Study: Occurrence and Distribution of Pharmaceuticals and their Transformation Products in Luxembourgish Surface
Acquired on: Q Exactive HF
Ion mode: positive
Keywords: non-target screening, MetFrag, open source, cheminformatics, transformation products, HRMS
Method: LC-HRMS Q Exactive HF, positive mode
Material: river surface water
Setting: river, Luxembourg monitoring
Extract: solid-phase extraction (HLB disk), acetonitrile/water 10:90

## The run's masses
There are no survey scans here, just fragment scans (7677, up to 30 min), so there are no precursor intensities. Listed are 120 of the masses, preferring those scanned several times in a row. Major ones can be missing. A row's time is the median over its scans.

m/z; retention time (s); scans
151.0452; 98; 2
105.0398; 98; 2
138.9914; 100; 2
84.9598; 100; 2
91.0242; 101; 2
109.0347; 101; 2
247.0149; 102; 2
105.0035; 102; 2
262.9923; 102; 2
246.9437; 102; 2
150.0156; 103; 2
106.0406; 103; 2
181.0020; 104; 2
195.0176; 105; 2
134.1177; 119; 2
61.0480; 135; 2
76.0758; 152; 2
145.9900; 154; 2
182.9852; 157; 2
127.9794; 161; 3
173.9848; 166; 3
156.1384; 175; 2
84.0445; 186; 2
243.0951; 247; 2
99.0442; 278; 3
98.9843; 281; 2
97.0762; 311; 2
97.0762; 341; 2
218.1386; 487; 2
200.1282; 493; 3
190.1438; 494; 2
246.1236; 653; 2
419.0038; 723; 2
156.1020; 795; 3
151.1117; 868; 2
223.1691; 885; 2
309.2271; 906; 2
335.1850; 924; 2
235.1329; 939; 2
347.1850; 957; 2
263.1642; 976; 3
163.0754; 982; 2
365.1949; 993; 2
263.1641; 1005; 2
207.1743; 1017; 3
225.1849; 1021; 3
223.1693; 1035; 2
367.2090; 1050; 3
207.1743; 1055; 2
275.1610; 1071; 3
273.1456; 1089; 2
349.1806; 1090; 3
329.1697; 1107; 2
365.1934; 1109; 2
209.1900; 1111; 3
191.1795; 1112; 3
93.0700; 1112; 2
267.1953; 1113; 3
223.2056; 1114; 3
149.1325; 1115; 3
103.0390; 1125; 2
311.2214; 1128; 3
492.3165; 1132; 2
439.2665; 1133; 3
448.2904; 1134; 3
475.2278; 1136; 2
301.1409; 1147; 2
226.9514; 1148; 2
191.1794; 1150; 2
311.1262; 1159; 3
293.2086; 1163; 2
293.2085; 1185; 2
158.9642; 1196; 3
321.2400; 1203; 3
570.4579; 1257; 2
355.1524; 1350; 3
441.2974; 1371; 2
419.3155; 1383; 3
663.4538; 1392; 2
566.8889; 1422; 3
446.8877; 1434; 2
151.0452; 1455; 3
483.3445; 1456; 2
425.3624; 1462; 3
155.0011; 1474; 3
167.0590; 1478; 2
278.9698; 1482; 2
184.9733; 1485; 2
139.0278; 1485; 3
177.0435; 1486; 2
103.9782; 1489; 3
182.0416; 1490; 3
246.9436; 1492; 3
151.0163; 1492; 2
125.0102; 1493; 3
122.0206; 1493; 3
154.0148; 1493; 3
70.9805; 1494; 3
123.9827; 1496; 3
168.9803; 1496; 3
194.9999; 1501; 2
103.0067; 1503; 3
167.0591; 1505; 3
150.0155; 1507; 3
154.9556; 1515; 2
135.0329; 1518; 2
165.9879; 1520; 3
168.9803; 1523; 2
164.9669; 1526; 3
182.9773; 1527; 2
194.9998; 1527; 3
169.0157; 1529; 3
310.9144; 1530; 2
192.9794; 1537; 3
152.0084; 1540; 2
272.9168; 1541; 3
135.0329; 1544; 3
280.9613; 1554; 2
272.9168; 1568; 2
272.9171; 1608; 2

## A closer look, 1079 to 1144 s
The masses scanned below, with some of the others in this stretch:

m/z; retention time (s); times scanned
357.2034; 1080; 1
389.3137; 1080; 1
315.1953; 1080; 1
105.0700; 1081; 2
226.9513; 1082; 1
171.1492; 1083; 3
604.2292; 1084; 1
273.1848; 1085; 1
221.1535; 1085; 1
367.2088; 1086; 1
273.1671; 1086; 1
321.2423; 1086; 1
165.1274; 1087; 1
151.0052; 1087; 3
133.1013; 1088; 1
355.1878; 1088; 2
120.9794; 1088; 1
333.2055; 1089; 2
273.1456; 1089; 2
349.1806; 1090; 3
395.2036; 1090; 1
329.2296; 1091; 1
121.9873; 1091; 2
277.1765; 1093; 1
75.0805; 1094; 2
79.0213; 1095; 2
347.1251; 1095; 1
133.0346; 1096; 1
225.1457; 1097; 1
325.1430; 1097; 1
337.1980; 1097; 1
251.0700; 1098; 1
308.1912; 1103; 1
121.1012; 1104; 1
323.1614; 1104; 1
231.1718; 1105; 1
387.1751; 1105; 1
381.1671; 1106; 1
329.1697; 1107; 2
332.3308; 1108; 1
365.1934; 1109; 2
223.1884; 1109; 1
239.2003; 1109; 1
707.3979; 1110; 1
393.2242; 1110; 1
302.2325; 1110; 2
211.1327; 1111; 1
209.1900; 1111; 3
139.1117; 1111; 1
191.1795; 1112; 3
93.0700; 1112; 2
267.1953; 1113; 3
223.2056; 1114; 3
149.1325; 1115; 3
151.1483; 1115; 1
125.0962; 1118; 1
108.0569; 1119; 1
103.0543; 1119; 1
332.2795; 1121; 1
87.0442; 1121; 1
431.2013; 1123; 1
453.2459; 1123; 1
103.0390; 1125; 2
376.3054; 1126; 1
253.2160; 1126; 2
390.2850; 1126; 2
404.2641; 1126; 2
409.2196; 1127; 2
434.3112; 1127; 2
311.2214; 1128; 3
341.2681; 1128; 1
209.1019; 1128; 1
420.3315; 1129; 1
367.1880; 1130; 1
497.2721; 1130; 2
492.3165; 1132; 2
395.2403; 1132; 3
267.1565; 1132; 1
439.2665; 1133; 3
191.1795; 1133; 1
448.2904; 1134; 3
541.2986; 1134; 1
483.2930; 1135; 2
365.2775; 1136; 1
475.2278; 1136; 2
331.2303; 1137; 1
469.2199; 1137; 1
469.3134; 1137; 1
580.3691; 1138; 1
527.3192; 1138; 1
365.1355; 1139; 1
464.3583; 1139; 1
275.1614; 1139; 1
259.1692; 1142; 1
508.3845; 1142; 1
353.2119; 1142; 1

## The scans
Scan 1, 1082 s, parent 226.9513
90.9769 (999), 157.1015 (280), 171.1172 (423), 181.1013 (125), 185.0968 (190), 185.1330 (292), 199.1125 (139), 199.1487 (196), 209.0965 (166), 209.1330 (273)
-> Likely salt cluster ion. (p = 0.95)

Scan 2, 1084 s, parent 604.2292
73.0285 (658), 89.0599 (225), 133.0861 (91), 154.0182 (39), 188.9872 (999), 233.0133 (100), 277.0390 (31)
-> Formula candidates: C25H44KNO11P+, score 0.48. Small ions: 133.0861 C6H13O3+, 89.0599 C4H9O2+, 73.0285 C3H5O2+.

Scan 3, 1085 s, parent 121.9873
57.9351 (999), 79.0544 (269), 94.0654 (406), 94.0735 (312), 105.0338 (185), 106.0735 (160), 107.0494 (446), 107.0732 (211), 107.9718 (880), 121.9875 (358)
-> Likely inorganic or metal-containing ion. A better scan would help confirm this. (p = 0.78)

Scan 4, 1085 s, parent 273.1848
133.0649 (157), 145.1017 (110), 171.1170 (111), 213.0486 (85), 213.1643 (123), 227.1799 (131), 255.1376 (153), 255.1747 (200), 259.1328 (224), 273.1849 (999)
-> Ion formula probably C18H25O2+. (p = 0.85).
Peaks: 273.1849 precursor; 255.1747 C18H23O+; 227.1799 C17H23+; 213.1643 C16H21+; 171.1170 C13H15+; 145.1017 C11H13+; 133.0649 C9H9O+

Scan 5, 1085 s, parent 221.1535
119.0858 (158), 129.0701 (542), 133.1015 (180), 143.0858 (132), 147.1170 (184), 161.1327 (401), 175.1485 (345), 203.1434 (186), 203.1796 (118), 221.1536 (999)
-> Composition C14H21O2+; not identified further. (p = 0.99).
Peaks: 221.1536 precursor; 203.1434 C14H19O+; 175.1485 C13H19+; 161.1327 C12H17+; 147.1170 C11H15+; 143.0858 C11H11+; 133.1015 C10H13+; 119.0858 C9H11+

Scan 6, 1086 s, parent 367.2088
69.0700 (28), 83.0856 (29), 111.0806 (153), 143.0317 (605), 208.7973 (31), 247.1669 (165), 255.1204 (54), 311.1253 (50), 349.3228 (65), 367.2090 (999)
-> C18H32NaO6+; most likely C18H32O6 as [M+Na]+. No structure assigned. (p = 0.70).
Peaks: 367.2090 precursor; 255.1204 C11H20NaO5+; 247.1669 C14H24NaO2+; 143.0317 C4H8NaO4+; 111.0806 C7H11O+; 83.0856 C6H11+; 69.0700 C5H9+

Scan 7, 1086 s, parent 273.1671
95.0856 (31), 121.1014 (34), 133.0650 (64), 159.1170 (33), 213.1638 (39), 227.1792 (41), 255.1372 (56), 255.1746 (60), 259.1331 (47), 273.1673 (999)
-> Small ions: 159.1170 C12H15+, 121.1014 C9H13+, 95.0856 C7H11+.

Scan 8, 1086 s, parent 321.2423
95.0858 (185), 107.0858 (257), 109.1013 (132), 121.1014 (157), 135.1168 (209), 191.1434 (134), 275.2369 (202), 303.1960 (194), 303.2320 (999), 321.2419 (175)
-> [M+H]+ of C20H32O3; a weak lead is 12,15-Epoxy-13,14-dimethyloctadeca-12,14,16-trienoic acid, CC=Cc1oc(CCCCCCCCCCC(=O)O)c(C)c1C or something close to it. (p = 0.53).
Peaks: 321.2419 precursor; 303.2320 C20H31O2+; 275.2369 C19H31O+; 191.1434 C13H19O+; 135.1168 C10H15+; 121.1014 C9H13+; 109.1013 C8H13+; 107.0858 C8H11+; 95.0858 C7H11+

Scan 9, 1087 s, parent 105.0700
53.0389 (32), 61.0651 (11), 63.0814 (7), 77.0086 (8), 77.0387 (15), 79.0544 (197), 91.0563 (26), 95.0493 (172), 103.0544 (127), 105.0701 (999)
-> Composition C8H9+; not identified further.

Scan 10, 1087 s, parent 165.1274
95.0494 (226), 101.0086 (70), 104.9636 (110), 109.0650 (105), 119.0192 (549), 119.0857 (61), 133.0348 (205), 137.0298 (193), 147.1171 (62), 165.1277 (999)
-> Composition C11H17O+; not identified further.

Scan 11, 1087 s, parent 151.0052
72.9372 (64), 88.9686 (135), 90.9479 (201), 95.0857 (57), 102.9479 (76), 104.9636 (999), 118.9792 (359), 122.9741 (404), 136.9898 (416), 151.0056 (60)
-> Likely inorganic or metal-containing ion. (p = 0.80)

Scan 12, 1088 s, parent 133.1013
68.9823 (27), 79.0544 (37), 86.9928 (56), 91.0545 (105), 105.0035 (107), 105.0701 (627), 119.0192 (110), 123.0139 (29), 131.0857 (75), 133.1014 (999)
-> Composition C10H13+; not identified further. (p = 0.98). Likely class: Benzene and substituted derivatives. A better scan would help confirm this.
Peaks: 133.1014 precursor; 105.0701 C8H9+; 91.0545 C7H7+; 79.0544 C6H7+

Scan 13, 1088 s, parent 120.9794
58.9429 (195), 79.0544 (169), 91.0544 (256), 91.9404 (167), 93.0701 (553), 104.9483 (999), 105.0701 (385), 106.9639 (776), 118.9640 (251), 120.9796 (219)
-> Probably not a sample metabolite as such: nickel adduct ion, NiC2H7O2+. (p = 0.88)

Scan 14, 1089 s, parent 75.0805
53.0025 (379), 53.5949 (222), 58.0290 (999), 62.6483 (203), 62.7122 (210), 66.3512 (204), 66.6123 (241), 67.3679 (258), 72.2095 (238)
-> C4H11O+; most likely C4H10O as [M+H]+. No structure assigned.

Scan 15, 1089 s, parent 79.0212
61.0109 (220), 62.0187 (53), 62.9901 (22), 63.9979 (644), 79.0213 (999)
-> C2H6OS, seen as [M+H]+; assigned to Dimethyl sulfoxide, C[S+](C)[O-]. (p = 0.90).
Peaks: 79.0213 precursor; 61.0109 C2H5S+
Chance of each structure for C2H6OS [M+H]+: Dimethyl sulfoxide, C[S+](C)[O-], p=90%; not listed, p=10%

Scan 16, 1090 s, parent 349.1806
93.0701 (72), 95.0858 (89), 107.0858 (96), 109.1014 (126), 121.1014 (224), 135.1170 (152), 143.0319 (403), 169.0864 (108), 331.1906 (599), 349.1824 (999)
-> Small ions: 135.1170 C10H15+, 121.1014 C9H13+, 109.1014 C8H13+, 107.0858 C8H11+, 95.0858 C7H11+, 93.0701 C7H9+.

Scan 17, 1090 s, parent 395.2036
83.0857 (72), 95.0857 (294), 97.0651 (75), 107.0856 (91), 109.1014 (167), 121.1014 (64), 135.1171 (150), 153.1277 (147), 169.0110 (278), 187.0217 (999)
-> Ion formula probably C19H32NaO7+. The call may need more than this one scan. (p = 0.53).
Peaks: 187.0217 C5H8NaO6+; 169.0110 C5H6NaO5+; 153.1277 C10H17O+; 135.1171 C10H15+; 121.1014 C9H13+; 109.1014 C8H13+; 107.0856 C8H11+; 97.0651 C6H9O+; 95.0857 C7H11+; 83.0857 C6H11+

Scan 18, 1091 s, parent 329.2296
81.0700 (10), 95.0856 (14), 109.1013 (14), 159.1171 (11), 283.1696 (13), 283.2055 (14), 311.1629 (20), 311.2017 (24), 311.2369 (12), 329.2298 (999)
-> Ion formula probably C16H34NaO5+. This ion alone may not settle the call.

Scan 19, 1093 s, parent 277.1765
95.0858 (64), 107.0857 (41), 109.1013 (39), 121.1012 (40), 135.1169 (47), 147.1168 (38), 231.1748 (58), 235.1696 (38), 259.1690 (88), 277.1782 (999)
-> Ion formula probably C15H26NaO3+. A better scan would help confirm this. (p = 0.66).
Peaks: 277.1782 precursor; 235.1696 C15H23O2+; 147.1168 C11H15+; 135.1169 C10H15+; 121.1012 C9H13+; 109.1013 C8H13+; 107.0857 C8H11+; 95.0858 C7H11+

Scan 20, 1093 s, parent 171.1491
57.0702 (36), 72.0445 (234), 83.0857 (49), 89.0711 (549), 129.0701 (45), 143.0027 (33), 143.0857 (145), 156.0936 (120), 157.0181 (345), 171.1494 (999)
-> Tentatively 3-Cyclohexyl-1,1-dimethylurea, CN(C)C(=O)NC1CCCCC1 (C9H18N2O, [M+H]+). (p = 0.51).
Peaks: 171.1494 precursor; 89.0711 C3H9N2O+; 83.0857 C6H11+; 72.0445 C3H6NO+; 57.0702 C4H9+
Chance of each structure for C9H18N2O [M+H]+: 3-Cyclohexyl-1,1-dimethylurea, CN(C)C(=O)NC1CCCCC1, p=51%; not listed, p=49%

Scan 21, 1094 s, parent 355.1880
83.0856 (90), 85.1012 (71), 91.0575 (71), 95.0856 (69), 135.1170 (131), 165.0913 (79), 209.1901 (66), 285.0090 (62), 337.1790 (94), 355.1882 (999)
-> C20H28NaO4+; most likely C20H28O4 as [M+Na]+. No structure assigned. (p = 0.75).
Peaks: 355.1882 precursor; 337.1790 C20H26NaO3+; 209.1901 C14H25O+; 165.0913 C10H13O2+; 135.1170 C10H15+; 95.0856 C7H11+; 85.1012 C6H13+; 83.0856 C6H11+

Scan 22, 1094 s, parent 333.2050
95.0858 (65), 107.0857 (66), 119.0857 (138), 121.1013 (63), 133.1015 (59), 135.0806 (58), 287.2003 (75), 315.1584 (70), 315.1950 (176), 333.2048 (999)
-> Ion formula probably C20H29O4+. (p = 0.61).
Peaks: 333.2048 precursor; 315.1950 C20H27O3+; 287.2003 C19H27O2+; 135.0806 C9H11O+; 133.1015 C10H13+; 121.1013 C9H13+; 119.0857 C9H11+; 107.0857 C8H11+; 95.0858 C7H11+

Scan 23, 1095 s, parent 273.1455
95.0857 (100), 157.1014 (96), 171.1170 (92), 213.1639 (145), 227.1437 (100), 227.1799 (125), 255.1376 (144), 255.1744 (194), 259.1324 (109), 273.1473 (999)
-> Small ions: 95.0857 C7H11+.

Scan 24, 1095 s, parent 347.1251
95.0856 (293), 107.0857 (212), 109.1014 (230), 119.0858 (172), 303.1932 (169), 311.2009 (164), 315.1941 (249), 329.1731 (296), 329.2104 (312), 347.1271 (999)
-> Ion formula probably C20H20NaO4+. This ion alone may not settle the call. (p = 0.88).
Peaks: 347.1271 precursor; 119.0858 C9H11+; 109.1014 C8H13+; 107.0857 C8H11+; 95.0856 C7H11+

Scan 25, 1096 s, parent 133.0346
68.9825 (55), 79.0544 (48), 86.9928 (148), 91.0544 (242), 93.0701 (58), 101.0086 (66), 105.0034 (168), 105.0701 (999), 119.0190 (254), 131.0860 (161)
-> Probably not a sample metabolite as such: magnesium adduct ion, MgC3H9O4+. A better scan would help confirm this. (p = 0.81)

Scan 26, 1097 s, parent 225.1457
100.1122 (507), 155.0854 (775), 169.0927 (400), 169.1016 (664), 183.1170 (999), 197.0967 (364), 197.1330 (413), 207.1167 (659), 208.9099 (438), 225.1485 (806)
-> Small ions: 100.1122 C6H14N+.

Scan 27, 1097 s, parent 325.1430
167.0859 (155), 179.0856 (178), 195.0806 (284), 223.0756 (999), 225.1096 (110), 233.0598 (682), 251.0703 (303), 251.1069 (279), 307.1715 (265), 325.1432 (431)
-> C20H21O4+; most likely C20H20O4 as [M+H]+. No structure assigned. (p = 0.81).
Peaks: 325.1432 precursor; 251.1069 C17H15O2+; 251.0703 C16H11O3+; 223.0756 C15H11O2+; 195.0806 C14H11O+; 179.0856 C14H11+; 167.0859 C13H11+

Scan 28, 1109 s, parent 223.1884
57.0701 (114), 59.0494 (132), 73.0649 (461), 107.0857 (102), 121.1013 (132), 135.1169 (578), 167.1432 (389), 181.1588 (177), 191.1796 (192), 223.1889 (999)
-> No annotation.

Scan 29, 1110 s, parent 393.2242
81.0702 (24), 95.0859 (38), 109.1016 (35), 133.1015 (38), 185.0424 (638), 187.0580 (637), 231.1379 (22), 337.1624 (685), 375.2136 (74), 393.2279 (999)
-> Formula candidates: C20H34NaO6+, score 0.18. Losses from the precursor: H2O to 375.2136, C4H8 to 337.1624. Small ions: 133.1015 C10H13+, 109.1016 C8H13+, 95.0859 C7H11+.

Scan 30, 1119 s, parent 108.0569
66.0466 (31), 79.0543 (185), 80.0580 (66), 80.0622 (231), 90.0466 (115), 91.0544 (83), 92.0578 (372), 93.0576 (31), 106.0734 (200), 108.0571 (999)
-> Losses from the precursor: H2O to 90.0466, CO to 80.0622. Small ions: 91.0544 C7H7+, 79.0543 C6H7+.

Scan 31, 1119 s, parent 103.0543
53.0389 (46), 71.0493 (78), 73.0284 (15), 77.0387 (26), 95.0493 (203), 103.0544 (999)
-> Composition C8H7+; not identified further.

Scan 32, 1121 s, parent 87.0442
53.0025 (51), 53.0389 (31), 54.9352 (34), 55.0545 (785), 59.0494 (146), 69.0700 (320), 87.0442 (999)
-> Composition C4H7O2+; not identified further. A better scan would help confirm this.

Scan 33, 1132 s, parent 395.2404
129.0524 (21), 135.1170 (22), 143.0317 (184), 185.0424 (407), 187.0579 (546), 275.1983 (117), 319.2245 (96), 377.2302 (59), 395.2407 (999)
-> C20H36NaO6+; most likely C20H36O6 as [M+Na]+. No structure assigned. This ion alone may not settle the call. (p = 0.92).
Peaks: 395.2407 precursor; 377.2302 C20H34NaO5+; 319.2245 C18H32NaO3+; 275.1983 C16H28NaO2+; 187.0579 C6H12NaO5+; 185.0424 C6H10NaO5+; 143.0317 C4H8NaO4+; 135.1170 C10H15+

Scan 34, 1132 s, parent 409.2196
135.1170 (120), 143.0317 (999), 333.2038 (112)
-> C20H34NaO7+; most likely C20H34O7 as [M+Na]+. No structure assigned. (p = 0.82).
Peaks: 333.2038 C18H30NaO4+; 143.0317 C4H8NaO4+; 135.1170 C10H15+

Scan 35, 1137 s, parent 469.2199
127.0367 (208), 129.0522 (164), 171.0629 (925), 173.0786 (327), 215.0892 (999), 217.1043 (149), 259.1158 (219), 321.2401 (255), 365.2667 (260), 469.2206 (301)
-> Ion formula probably C22H38KO8+. This ion alone may not settle the call.

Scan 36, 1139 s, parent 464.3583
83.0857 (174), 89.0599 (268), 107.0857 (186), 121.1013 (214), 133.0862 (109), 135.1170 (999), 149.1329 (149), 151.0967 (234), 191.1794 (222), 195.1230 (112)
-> C24H50NO7+; most likely C24H46O7 as [M+NH4]+. No structure assigned. (p = 0.84).
Peaks: 195.1230 C8H19O5+; 191.1794 C14H23+; 151.0967 C6H15O4+; 149.1329 C11H17+; 135.1170 C10H15+; 121.1013 C9H13+; 107.0857 C8H11+; 83.0857 C6H11+

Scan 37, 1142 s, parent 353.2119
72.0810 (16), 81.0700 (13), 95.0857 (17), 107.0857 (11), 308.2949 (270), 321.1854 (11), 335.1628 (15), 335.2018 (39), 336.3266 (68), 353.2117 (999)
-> Ion formula probably C18H34NaO3S+. This ion alone may not settle the call.

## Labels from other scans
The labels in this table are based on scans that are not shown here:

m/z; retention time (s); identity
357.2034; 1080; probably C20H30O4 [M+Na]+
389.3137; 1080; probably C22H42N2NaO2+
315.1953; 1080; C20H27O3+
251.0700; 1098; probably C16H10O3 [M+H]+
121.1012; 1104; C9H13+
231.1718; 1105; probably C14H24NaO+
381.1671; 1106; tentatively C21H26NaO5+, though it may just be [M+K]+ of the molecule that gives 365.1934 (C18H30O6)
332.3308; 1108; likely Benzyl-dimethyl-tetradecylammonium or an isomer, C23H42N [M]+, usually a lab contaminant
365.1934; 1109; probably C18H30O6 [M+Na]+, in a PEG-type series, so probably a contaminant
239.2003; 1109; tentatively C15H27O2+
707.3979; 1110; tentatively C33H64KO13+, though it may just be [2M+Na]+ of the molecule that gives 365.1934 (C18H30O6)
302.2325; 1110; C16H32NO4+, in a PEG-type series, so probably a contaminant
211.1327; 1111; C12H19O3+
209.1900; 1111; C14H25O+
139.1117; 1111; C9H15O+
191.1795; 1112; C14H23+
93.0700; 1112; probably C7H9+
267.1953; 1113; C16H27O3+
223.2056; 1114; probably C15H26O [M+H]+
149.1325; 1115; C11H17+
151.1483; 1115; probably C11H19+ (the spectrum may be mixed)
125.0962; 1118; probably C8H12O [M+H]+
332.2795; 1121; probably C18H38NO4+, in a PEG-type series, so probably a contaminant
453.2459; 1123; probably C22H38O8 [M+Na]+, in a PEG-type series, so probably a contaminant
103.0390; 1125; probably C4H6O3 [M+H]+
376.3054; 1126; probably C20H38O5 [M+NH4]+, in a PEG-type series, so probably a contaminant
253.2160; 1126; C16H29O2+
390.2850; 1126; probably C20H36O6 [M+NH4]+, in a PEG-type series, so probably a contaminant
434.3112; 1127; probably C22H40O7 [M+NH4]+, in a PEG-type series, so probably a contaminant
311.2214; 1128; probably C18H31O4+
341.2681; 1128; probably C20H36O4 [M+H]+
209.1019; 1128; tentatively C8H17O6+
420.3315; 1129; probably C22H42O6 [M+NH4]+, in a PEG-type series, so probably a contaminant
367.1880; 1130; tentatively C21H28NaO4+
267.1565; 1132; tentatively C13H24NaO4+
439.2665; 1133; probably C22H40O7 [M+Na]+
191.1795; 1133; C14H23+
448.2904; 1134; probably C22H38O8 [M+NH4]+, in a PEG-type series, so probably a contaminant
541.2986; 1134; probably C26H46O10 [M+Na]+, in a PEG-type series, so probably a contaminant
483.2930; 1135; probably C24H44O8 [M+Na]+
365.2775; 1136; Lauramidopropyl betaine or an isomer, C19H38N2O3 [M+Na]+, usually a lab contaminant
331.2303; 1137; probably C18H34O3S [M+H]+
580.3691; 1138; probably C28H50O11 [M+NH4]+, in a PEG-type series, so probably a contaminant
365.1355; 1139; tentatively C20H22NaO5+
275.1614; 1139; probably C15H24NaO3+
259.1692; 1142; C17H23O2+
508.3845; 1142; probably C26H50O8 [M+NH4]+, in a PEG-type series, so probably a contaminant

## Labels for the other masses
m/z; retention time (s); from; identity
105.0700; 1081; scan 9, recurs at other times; probably C8H9+ (perhaps background, or a peak's tail)
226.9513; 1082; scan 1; probably a salt cluster ion
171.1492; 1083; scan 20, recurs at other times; tentatively 3-Cyclohexyl-1,1-dimethylurea, C9H18N2O [M+H]+ (perhaps background, or a peak's tail)
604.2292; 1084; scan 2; no label
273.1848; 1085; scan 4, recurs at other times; tentatively C18H25O2+ (perhaps background, or a peak's tail)
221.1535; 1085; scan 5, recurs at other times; C14H21O2+ (perhaps background, or a peak's tail)
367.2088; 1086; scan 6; probably C18H32O6 [M+Na]+
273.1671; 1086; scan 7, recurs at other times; no label (perhaps background, or a peak's tail)
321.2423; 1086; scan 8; tentatively 12,15-Epoxy-13,14-dimethyloctadeca-12,14,16-trienoic acid or an isomer, C20H32O3 [M+H]+
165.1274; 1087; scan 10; probably C11H17O+
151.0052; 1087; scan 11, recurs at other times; probably an inorganic or metal-containing ion (perhaps background, or a peak's tail)
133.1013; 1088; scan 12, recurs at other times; probably C10H13+ (perhaps background, or a peak's tail)
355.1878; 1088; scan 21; probably C20H28O4 [M+Na]+
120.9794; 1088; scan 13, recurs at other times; probably a nickel adduct ion (perhaps background, or a peak's tail)
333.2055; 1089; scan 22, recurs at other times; tentatively C20H29O4+ (perhaps background, or a peak's tail)
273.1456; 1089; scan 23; no label
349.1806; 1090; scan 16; no label
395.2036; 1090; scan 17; tentatively C19H32NaO7+
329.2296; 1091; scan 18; tentatively C16H34NaO5+
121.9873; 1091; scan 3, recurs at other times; probably an inorganic or metal-containing ion (perhaps background, or a peak's tail)
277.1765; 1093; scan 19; tentatively C15H26NaO3+
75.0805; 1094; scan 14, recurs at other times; probably C4H10O [M+H]+ (perhaps background, or a peak's tail)
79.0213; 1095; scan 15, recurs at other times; Dimethyl sulfoxide, C2H6OS [M+H]+, usually a lab contaminant (perhaps background, or a peak's tail)
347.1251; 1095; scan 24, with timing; probably [M+Na]+ of the molecule that gives 325.1430 (C20H20O4)
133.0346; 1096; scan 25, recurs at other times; probably a magnesium adduct ion (perhaps background, or a peak's tail)
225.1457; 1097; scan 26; no label
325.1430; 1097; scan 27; probably C20H20O4 [M+H]+
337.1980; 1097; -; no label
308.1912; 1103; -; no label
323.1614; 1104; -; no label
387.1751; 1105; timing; probably [M+2Na-H]+ of the molecule that gives 365.1934 (C18H30O6), in a PEG-type series, so probably a contaminant
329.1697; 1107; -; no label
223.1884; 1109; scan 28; no label
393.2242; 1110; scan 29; no label
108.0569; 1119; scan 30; no label
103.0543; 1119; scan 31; probably C8H7+
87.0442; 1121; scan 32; probably C4H7O2+
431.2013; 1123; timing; probably [M+2Na-H]+ of the molecule that gives 409.2196 (C20H34O7), in a PEG-type series, so probably a contaminant
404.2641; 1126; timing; probably [M+NH4]+ of the molecule that gives 409.2196 (C20H34O7), in a PEG-type series, so probably a contaminant
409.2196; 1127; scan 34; probably C20H34O7 [M+Na]+, in a PEG-type series, so probably a contaminant
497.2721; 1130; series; probably an ethoxylated polymer, in a series with steps of C2H4O
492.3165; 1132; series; probably an ethoxylated polymer, in a series with steps of C2H4O
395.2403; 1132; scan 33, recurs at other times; probably C20H36O6 [M+Na]+ (perhaps background, or a peak's tail)
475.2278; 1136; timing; probably [M+2Na-H]+ of the molecule that gives 448.2904 (C22H38O8), in a PEG-type series, so probably a contaminant
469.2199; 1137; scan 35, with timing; probably [M+K]+ of the molecule that gives 448.2904 (C22H38O8), in a PEG-type series, so probably a contaminant
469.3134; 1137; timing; probably [M+Na]+ of the molecule that gives 464.3583 (C24H46O7), in a PEG-type series, so probably a contaminant
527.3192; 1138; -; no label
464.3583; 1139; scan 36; probably C24H46O7 [M+NH4]+, in a PEG-type series, so probably a contaminant
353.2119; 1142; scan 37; tentatively C18H34NaO3S+

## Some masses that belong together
- At 1097 s, 2 masses probably come from one molecule, C20H20O4: 325.1430 [M+H]+ and 347.1251 [M+Na]+.
- At 1109 s, 2 masses probably come from one molecule, C18H30O6, in a PEG-type series, so probably a contaminant: 365.1934 [M+Na]+ and 387.1751 [M+2Na-H]+.
- At 1127 s, 3 masses probably come from one molecule, C20H34O7, in a PEG-type series, so probably a contaminant: 409.2196 [M+Na]+, 404.2641 [M+NH4]+ and 431.2013 [M+2Na-H]+.
- At 1134 s, 3 masses probably come from one molecule, C22H38O8, in a PEG-type series, so probably a contaminant: 448.2904 [M+NH4]+, 469.2199 [M+K]+ and 475.2278 [M+2Na-H]+.
- At 1139 s, 2 masses probably come from one molecule, C24H46O7, in a PEG-type series, so probably a contaminant: 464.3583 [M+NH4]+ and 469.3134 [M+Na]+.